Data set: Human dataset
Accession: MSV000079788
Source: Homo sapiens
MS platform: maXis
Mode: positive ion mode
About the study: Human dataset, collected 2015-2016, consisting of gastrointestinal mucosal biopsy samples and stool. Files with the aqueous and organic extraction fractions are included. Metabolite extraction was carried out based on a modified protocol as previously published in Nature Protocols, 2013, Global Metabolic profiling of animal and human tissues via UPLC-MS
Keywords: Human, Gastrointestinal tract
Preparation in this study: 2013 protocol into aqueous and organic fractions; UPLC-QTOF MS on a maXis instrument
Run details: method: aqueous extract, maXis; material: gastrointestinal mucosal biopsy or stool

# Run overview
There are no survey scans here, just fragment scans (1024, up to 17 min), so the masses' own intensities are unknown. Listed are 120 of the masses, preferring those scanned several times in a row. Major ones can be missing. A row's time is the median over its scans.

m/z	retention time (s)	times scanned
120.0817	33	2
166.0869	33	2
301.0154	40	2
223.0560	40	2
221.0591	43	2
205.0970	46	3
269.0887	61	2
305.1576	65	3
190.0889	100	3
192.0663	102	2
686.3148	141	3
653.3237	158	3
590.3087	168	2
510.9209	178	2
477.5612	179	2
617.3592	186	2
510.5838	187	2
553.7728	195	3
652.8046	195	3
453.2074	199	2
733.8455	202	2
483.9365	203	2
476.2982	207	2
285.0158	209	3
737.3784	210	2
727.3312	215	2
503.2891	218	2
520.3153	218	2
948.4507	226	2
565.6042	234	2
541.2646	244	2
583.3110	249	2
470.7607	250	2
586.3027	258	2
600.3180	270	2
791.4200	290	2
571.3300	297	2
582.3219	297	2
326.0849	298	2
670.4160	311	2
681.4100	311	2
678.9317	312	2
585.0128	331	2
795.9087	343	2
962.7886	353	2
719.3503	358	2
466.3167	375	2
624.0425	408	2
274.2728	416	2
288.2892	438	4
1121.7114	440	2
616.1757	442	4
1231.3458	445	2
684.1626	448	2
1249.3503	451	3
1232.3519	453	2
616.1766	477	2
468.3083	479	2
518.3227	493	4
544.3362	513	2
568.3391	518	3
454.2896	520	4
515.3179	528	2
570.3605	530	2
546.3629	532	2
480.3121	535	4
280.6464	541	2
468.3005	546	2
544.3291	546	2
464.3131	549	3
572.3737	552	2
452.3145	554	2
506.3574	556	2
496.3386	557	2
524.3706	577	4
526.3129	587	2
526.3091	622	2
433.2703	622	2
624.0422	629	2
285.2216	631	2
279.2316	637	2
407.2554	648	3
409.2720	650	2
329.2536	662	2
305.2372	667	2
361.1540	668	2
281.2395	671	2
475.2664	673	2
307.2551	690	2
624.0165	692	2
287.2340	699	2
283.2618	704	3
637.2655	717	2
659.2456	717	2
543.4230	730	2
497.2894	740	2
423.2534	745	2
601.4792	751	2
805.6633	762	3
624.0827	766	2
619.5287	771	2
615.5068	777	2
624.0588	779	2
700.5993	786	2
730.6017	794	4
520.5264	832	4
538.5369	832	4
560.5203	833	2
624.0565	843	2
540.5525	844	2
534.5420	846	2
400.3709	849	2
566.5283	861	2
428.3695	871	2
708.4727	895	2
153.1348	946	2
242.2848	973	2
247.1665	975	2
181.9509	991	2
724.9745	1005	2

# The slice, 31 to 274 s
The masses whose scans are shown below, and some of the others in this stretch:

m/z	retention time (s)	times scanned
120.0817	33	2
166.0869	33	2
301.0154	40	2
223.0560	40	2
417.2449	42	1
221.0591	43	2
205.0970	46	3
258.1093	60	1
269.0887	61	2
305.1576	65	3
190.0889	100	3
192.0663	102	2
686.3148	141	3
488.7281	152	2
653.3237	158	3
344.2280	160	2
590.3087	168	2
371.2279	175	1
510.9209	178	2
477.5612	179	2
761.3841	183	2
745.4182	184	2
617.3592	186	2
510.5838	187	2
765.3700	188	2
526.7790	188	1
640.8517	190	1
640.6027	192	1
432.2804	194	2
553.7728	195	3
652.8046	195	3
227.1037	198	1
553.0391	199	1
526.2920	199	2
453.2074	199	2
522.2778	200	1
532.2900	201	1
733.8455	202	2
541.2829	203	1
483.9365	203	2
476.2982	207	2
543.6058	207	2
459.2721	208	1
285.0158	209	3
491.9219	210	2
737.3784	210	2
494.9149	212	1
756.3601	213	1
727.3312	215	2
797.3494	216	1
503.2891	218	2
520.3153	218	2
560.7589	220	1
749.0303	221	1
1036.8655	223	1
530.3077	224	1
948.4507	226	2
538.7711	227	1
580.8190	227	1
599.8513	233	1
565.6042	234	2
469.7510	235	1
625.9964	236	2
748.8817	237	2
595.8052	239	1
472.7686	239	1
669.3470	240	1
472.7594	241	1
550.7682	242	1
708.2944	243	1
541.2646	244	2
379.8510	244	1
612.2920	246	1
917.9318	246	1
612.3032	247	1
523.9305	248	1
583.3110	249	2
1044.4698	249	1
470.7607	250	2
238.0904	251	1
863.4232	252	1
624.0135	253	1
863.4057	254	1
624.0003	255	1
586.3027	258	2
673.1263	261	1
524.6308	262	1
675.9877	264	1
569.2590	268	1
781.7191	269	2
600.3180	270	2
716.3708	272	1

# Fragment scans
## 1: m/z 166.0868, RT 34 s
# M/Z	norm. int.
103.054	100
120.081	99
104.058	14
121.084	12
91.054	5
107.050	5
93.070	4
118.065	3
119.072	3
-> Level 2: Phenylalanine | C9H11NO2 | [M+H]+ | NC(Cc1ccccc1)C(=O)O.
Peaks: m/z 91.054 C7H7+ benzyl/tropylium | m/z 93.070 C7H9+ (*Cc1ccccc1) | m/z 103.054 C8H7+ (CH5NO2 lost) | m/z 107.050 C7H7O+ (C2H5NO lost) | m/z 118.065 C8H8N+ (CH4O2 lost)

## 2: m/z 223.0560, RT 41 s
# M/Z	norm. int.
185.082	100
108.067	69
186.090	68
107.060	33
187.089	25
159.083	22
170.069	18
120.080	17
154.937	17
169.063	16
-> Unassigned.

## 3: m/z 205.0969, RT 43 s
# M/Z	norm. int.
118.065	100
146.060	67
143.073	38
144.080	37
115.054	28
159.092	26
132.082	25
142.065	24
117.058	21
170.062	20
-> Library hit: Tryptophan; C11H12N2O2; [M+H]+; NC(Cc1c[nH]c2ccccc12)C(=O)O. Compound class: Organoheterocyclic compounds / Indoles and derivatives.
Peaks: m/z 115.054 C9H7+ (C2H6N2O2 lost) | m/z 118.065 C8H8N+ (*c1c[nH]c2ccccc12) | m/z 132.082 C9H10N+ (*Cc1c[nH]c2ccccc12) | m/z 142.065 C10H8N+ (CH5NO2 lost) | m/z 144.080 C10H10N+ (CH3NO2 lost) | m/z 146.060 C9H8NO+ (C2H5NO lost) | m/z 159.092 C10H11N2+ tryptophan immonium | m/z 170.062 C11H8NO+ (H2O + NH3 lost)

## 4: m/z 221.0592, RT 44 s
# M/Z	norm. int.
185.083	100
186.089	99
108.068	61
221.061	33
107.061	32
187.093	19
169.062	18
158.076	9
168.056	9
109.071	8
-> C10H10ClN4+; most likely C10H9ClN4 as [M+H]+. No structure assigned.
Possible structures for C10H9ClN4 [M+H]+ (probability): 4-N-(6-chloropyridazin-3-yl)benzene-1,4-diamine, Nc1ccc(Nc2ccc(Cl)nn2)cc1 0.22 | other 0.78
Peaks: m/z 107.061 C6H7N2+ (C4H3ClN2 lost) | m/z 185.083 C10H9N4+ (HCl lost) | m/z 221.061 precursor

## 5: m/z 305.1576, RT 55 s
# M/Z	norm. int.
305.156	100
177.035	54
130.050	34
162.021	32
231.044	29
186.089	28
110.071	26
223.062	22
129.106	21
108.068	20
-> Fragments with one fitting formula: 130.050 C5H8NO3+.

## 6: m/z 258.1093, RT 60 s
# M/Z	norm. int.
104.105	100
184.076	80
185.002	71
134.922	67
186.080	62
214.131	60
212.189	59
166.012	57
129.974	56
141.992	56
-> The ion is C8H21NO6P+. This scan alone may not settle the call. Some main peaks are unassigned, so the spectrum may be mixed.

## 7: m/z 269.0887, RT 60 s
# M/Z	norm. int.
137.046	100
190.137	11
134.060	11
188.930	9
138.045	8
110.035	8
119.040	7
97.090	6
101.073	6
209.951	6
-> C10H13N4O5+; most likely C10H12N4O5 as [M+H]+. No structure assigned.
Possible structures for C10H12N4O5 [M+H]+ (probability): Inosine, O=c1nc[nH]c2c1ncn2C1OC(CO)C(O)C1O 0.23 | Allopurinol riboside, OCC1OC(n2ncc3c(O)ncnc32)C(O)C1O 0.09 | other 0.68
Peaks: m/z 110.035 C4H4N3O+ (C6H9NO4 lost) | m/z 134.060 C8H8NO+ (C2H5N3O4 lost) | m/z 137.046 C5H5N4O+ (C5H8O4 lost)

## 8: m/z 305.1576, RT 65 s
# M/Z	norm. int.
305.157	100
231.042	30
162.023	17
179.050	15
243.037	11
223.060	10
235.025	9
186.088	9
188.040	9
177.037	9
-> No confident match or formula.

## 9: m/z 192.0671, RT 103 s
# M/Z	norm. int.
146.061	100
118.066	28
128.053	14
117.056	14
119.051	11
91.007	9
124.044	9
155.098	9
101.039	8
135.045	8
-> Fragments with one fitting formula: 118.066 C8H8N+, 101.039 C8H5+.

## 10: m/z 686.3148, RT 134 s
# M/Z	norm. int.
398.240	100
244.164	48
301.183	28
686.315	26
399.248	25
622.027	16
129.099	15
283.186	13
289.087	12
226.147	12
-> C29H48N7O10S+; most likely C29H47N7O10S as [M+H]+. No structure assigned. This scan alone may not settle the call.
Possible structures for C29H47N7O10S [M+H]+ (probability): CSCCC(NC(C)=O)C(=O)NC(CC(=O)O)C(=O)N1CCCC1C(=O)NCC(=O)N1CCCC1C(=O)NC(CCCCN)C(=O)O (in silico) 0.17 | other 0.83

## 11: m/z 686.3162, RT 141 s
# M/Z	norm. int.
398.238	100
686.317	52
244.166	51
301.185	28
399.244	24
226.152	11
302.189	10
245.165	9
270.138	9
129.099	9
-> C29H48N7O10S+; most likely C29H47N7O10S as [M+H]+. No structure assigned.
Possible structures for C29H47N7O10S [M+H]+ (probability): CSCCC(NC(C)=O)C(=O)NC(CC(=O)O)C(=O)N1CCCC1C(=O)NCC(=O)N1CCCC1C(=O)NC(CCCCN)C(=O)O (in silico) 0.21 | other 0.79
Peaks: m/z 226.152 C6H20N5O4+ | m/z 244.166 C11H22N3O3+ | m/z 245.165 C15H21N2O+ | m/z 686.317 precursor

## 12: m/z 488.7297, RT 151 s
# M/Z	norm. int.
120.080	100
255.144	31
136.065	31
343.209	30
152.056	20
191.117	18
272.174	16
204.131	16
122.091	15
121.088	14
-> No annotation.

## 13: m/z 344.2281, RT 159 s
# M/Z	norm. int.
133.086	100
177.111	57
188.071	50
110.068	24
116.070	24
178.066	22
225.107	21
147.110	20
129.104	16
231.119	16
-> Best ion formula, uncertain: C14H34NO8+. This scan alone may not settle the call. Some main peaks are unassigned, so the spectrum may be mixed.

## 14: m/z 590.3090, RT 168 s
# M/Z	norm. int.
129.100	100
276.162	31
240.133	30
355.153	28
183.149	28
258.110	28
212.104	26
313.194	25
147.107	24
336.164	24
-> Best ion formula, uncertain: C30H49NNaO7S+. This spectrum alone may not be enough to confirm it.
Peaks: m/z 212.104 C12H15NNaO+ | m/z 258.110 C13H17NNaO3+ | m/z 336.164 C18H26NO3S+

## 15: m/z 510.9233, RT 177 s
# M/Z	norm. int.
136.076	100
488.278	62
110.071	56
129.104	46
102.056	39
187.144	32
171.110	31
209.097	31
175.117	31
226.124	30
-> Fragments with one fitting formula: 102.056 C4H8NO2+.

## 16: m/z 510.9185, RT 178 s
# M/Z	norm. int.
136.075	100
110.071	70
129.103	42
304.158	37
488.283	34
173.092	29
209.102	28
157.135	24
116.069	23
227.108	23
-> Fragments with one fitting formula: 157.135 C8H17N2O+.

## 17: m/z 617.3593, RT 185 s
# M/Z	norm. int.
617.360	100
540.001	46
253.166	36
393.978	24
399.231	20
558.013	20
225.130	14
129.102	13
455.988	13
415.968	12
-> C26H49N8O9+; most likely C26H48N8O9 as [M+H]+. No structure assigned. This scan alone may not settle the call.

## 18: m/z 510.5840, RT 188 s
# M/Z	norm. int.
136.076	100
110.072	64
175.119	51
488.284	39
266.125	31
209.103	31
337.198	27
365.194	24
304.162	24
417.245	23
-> Not annotated.

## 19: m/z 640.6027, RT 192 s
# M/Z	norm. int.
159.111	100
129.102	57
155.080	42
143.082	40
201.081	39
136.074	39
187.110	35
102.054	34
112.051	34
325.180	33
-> Fragments with one fitting formula: 102.054 C4H8NO2+.

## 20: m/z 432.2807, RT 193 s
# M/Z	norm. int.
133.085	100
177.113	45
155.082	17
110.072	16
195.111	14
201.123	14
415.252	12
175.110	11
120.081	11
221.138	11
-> The ion is C18H42NO10+. This scan alone may not settle the call.
Peaks: m/z 133.085 C6H13O3+ | m/z 177.113 C8H17O4+ | m/z 221.138 C10H21O5+ | m/z 415.252 C18H39O10+ (NH3 lost)

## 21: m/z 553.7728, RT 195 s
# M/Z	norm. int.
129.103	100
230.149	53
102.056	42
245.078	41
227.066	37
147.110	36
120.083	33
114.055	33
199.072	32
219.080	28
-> Fragments with one fitting formula: 114.055 C5H8NO2+, 102.056 C4H8NO2+.

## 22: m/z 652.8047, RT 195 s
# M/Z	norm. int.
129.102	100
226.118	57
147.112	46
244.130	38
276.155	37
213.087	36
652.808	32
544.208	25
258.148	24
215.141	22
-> Fragments with one fitting formula: 147.112 C6H15N2O2+.

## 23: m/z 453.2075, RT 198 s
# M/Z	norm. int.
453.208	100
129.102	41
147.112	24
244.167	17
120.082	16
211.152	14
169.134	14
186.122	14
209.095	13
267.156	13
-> No annotation.

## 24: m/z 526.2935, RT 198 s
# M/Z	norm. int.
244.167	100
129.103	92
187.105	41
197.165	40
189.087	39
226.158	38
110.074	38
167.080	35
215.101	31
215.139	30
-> No annotation.

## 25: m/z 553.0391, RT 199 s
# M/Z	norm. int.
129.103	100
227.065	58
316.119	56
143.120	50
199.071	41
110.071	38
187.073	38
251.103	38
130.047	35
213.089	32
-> Unassigned.

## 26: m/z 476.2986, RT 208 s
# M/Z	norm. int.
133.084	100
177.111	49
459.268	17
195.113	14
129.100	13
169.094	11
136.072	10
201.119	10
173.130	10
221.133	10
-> Best ion formula, uncertain: C27H42NO6+. This spectrum alone may not be enough to confirm it. Some main peaks are unassigned, so the spectrum may be mixed.

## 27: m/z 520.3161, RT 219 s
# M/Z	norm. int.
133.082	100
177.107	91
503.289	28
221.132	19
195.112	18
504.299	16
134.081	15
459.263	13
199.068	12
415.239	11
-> Precursor loses NH3 to 503.289. Fragments with one fitting formula: 134.081 C5H12NO3+.

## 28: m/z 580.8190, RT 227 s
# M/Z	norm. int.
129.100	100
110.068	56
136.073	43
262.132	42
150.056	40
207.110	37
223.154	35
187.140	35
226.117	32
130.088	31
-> Fragments with one fitting formula: 130.088 C6H12NO2+.

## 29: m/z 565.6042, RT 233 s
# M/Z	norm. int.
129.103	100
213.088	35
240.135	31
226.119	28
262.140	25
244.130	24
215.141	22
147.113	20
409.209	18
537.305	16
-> Unassigned.

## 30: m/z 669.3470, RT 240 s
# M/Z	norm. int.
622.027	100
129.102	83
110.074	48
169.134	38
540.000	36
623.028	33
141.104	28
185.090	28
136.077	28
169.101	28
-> Fragments with one fitting formula: 141.104 C7H13N2O+, 136.077 C8H10NO+. Often a marker: 136.077 (tyrosine immonium); isomers are possible.

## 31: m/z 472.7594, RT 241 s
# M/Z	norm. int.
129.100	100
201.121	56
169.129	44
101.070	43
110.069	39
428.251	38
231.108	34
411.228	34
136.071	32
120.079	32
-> Fragments with one fitting formula: 101.070 C4H9N2O+.

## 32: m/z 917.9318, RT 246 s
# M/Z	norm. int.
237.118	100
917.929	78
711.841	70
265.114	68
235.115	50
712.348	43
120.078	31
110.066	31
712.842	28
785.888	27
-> Precursor loses C5H8O4 to 785.888.

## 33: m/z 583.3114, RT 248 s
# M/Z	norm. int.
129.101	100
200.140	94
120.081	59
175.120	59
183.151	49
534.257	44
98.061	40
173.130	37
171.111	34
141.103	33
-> Fragments with one fitting formula: 98.061 C5H8NO+.

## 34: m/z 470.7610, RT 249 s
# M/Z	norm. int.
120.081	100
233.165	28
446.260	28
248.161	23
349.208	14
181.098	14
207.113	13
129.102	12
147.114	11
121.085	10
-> No annotation.

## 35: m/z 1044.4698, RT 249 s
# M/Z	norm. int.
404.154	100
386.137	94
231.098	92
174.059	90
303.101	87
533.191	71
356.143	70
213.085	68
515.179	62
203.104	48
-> Not annotated.

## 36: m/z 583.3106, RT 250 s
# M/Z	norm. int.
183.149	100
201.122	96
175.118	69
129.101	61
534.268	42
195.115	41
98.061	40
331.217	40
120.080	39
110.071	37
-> No annotation.

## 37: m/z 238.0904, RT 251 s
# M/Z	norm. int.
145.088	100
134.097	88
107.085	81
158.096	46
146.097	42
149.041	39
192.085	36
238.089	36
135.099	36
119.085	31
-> C12H16NO2S+; most likely C12H15NO2S as [M+H]+. No structure assigned. Likely class: Carboxylic acids and derivatives.
Possible structures for C12H15NO2S [M+H]+ (probability): 2-(3,4-dimethylphenyl)-1,3-thiazolidine-4-carboxylic acid, Cc1ccc(C2NC(C(=O)O)CS2)cc1C 0.16 | 2-(3,5-dimethylphenyl)-1,3-thiazolidine-4-carboxylic acid, Cc1cc(C)cc(C2NC(C(=O)O)CS2)c1 0.16 | other 0.68
Peaks: m/z 107.085 C8H11+ (C4H5NO2S lost) | m/z 119.085 C9H11+ (C3H5NO2S lost) | m/z 134.097 C9H12N+ (C3H4O2S lost) | m/z 146.097 C10H12N+ (C2H4O2S lost) | m/z 149.041 C9H9S+ (C3H7NO2 lost) | m/z 158.096 C11H12N+ (CH4O2S lost) | m/z 192.085 C11H14NS+ (CH2O2 lost) | m/z 238.089 precursor

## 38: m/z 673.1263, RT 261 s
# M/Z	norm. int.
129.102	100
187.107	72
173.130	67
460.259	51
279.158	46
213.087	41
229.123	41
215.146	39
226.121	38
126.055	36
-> Unassigned.

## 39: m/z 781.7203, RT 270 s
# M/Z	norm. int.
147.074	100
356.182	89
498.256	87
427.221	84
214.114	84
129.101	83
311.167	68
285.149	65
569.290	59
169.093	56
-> Unassigned.

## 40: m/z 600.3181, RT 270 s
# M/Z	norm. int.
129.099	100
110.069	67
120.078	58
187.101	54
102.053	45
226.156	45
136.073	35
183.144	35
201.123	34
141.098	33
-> Unknown.

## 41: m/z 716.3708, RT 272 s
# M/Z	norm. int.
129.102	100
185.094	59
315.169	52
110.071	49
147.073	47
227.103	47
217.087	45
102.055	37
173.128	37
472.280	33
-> Formula only (level 4): C39H47F2N7O4, [M+H]+.
Peaks: m/z 102.055 C4H8NO2+ | m/z 110.071 C5H8N3+ | m/z 147.073 C6H9F2N2+ | m/z 173.128 C8H17N2O2+

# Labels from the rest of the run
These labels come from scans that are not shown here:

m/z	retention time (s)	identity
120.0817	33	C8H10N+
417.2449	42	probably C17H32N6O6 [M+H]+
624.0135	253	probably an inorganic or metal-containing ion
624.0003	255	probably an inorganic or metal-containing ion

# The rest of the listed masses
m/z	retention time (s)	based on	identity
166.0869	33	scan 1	putatively Phenylalanine, C9H11NO2 [M+H]+
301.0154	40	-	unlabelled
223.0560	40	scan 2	unlabelled
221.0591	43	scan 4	probably C10H9ClN4 [M+H]+
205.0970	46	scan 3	putatively Tryptophan, C11H12N2O2 [M+H]+
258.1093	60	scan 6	probably C8H21NO6P+ (the spectrum may be mixed)
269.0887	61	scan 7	probably C10H12N4O5 [M+H]+
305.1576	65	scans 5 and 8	unlabelled
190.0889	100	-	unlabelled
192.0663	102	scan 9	unlabelled
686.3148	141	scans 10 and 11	probably C29H47N7O10S [M+H]+
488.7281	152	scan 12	unlabelled
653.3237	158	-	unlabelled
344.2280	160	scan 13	tentatively C14H34NO8+ (the spectrum may be mixed)
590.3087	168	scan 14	tentatively C30H49NNaO7S+
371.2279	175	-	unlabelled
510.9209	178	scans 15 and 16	unlabelled
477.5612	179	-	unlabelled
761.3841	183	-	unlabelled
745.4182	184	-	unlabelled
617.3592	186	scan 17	probably C26H48N8O9 [M+H]+
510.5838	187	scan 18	unlabelled
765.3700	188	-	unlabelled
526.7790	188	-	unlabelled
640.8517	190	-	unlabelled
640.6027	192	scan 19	unlabelled
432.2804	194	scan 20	probably C18H42NO10+
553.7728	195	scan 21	unlabelled
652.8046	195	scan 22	unlabelled
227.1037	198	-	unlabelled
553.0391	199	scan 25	unlabelled
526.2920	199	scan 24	unlabelled
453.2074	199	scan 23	unlabelled
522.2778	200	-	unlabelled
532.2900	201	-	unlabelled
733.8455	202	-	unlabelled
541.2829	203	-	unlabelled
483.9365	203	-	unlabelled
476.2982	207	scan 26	tentatively C27H42NO6+ (the spectrum may be mixed)
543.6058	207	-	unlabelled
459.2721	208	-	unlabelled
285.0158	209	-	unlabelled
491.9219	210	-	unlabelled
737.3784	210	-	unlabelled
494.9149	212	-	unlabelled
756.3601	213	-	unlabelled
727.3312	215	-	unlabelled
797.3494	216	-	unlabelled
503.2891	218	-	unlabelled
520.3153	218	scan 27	unlabelled
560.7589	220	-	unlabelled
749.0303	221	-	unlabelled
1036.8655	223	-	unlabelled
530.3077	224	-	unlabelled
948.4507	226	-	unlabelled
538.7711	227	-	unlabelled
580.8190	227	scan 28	unlabelled
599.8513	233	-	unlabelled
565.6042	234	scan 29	unlabelled
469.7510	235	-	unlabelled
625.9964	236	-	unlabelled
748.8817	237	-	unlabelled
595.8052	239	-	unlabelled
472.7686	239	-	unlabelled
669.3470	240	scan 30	unlabelled
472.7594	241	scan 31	unlabelled
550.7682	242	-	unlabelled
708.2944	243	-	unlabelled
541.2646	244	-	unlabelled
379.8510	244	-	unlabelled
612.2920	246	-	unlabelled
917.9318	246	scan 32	unlabelled
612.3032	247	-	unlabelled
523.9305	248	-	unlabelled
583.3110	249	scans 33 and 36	unlabelled
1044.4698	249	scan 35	unlabelled
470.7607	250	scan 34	unlabelled
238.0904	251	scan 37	probably C12H15NO2S [M+H]+
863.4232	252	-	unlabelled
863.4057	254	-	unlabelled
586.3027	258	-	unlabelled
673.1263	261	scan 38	unlabelled
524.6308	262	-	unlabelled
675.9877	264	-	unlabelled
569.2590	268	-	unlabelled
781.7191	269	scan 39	unlabelled
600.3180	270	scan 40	unlabelled
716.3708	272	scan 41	probably C39H47F2N7O4 [M+H]+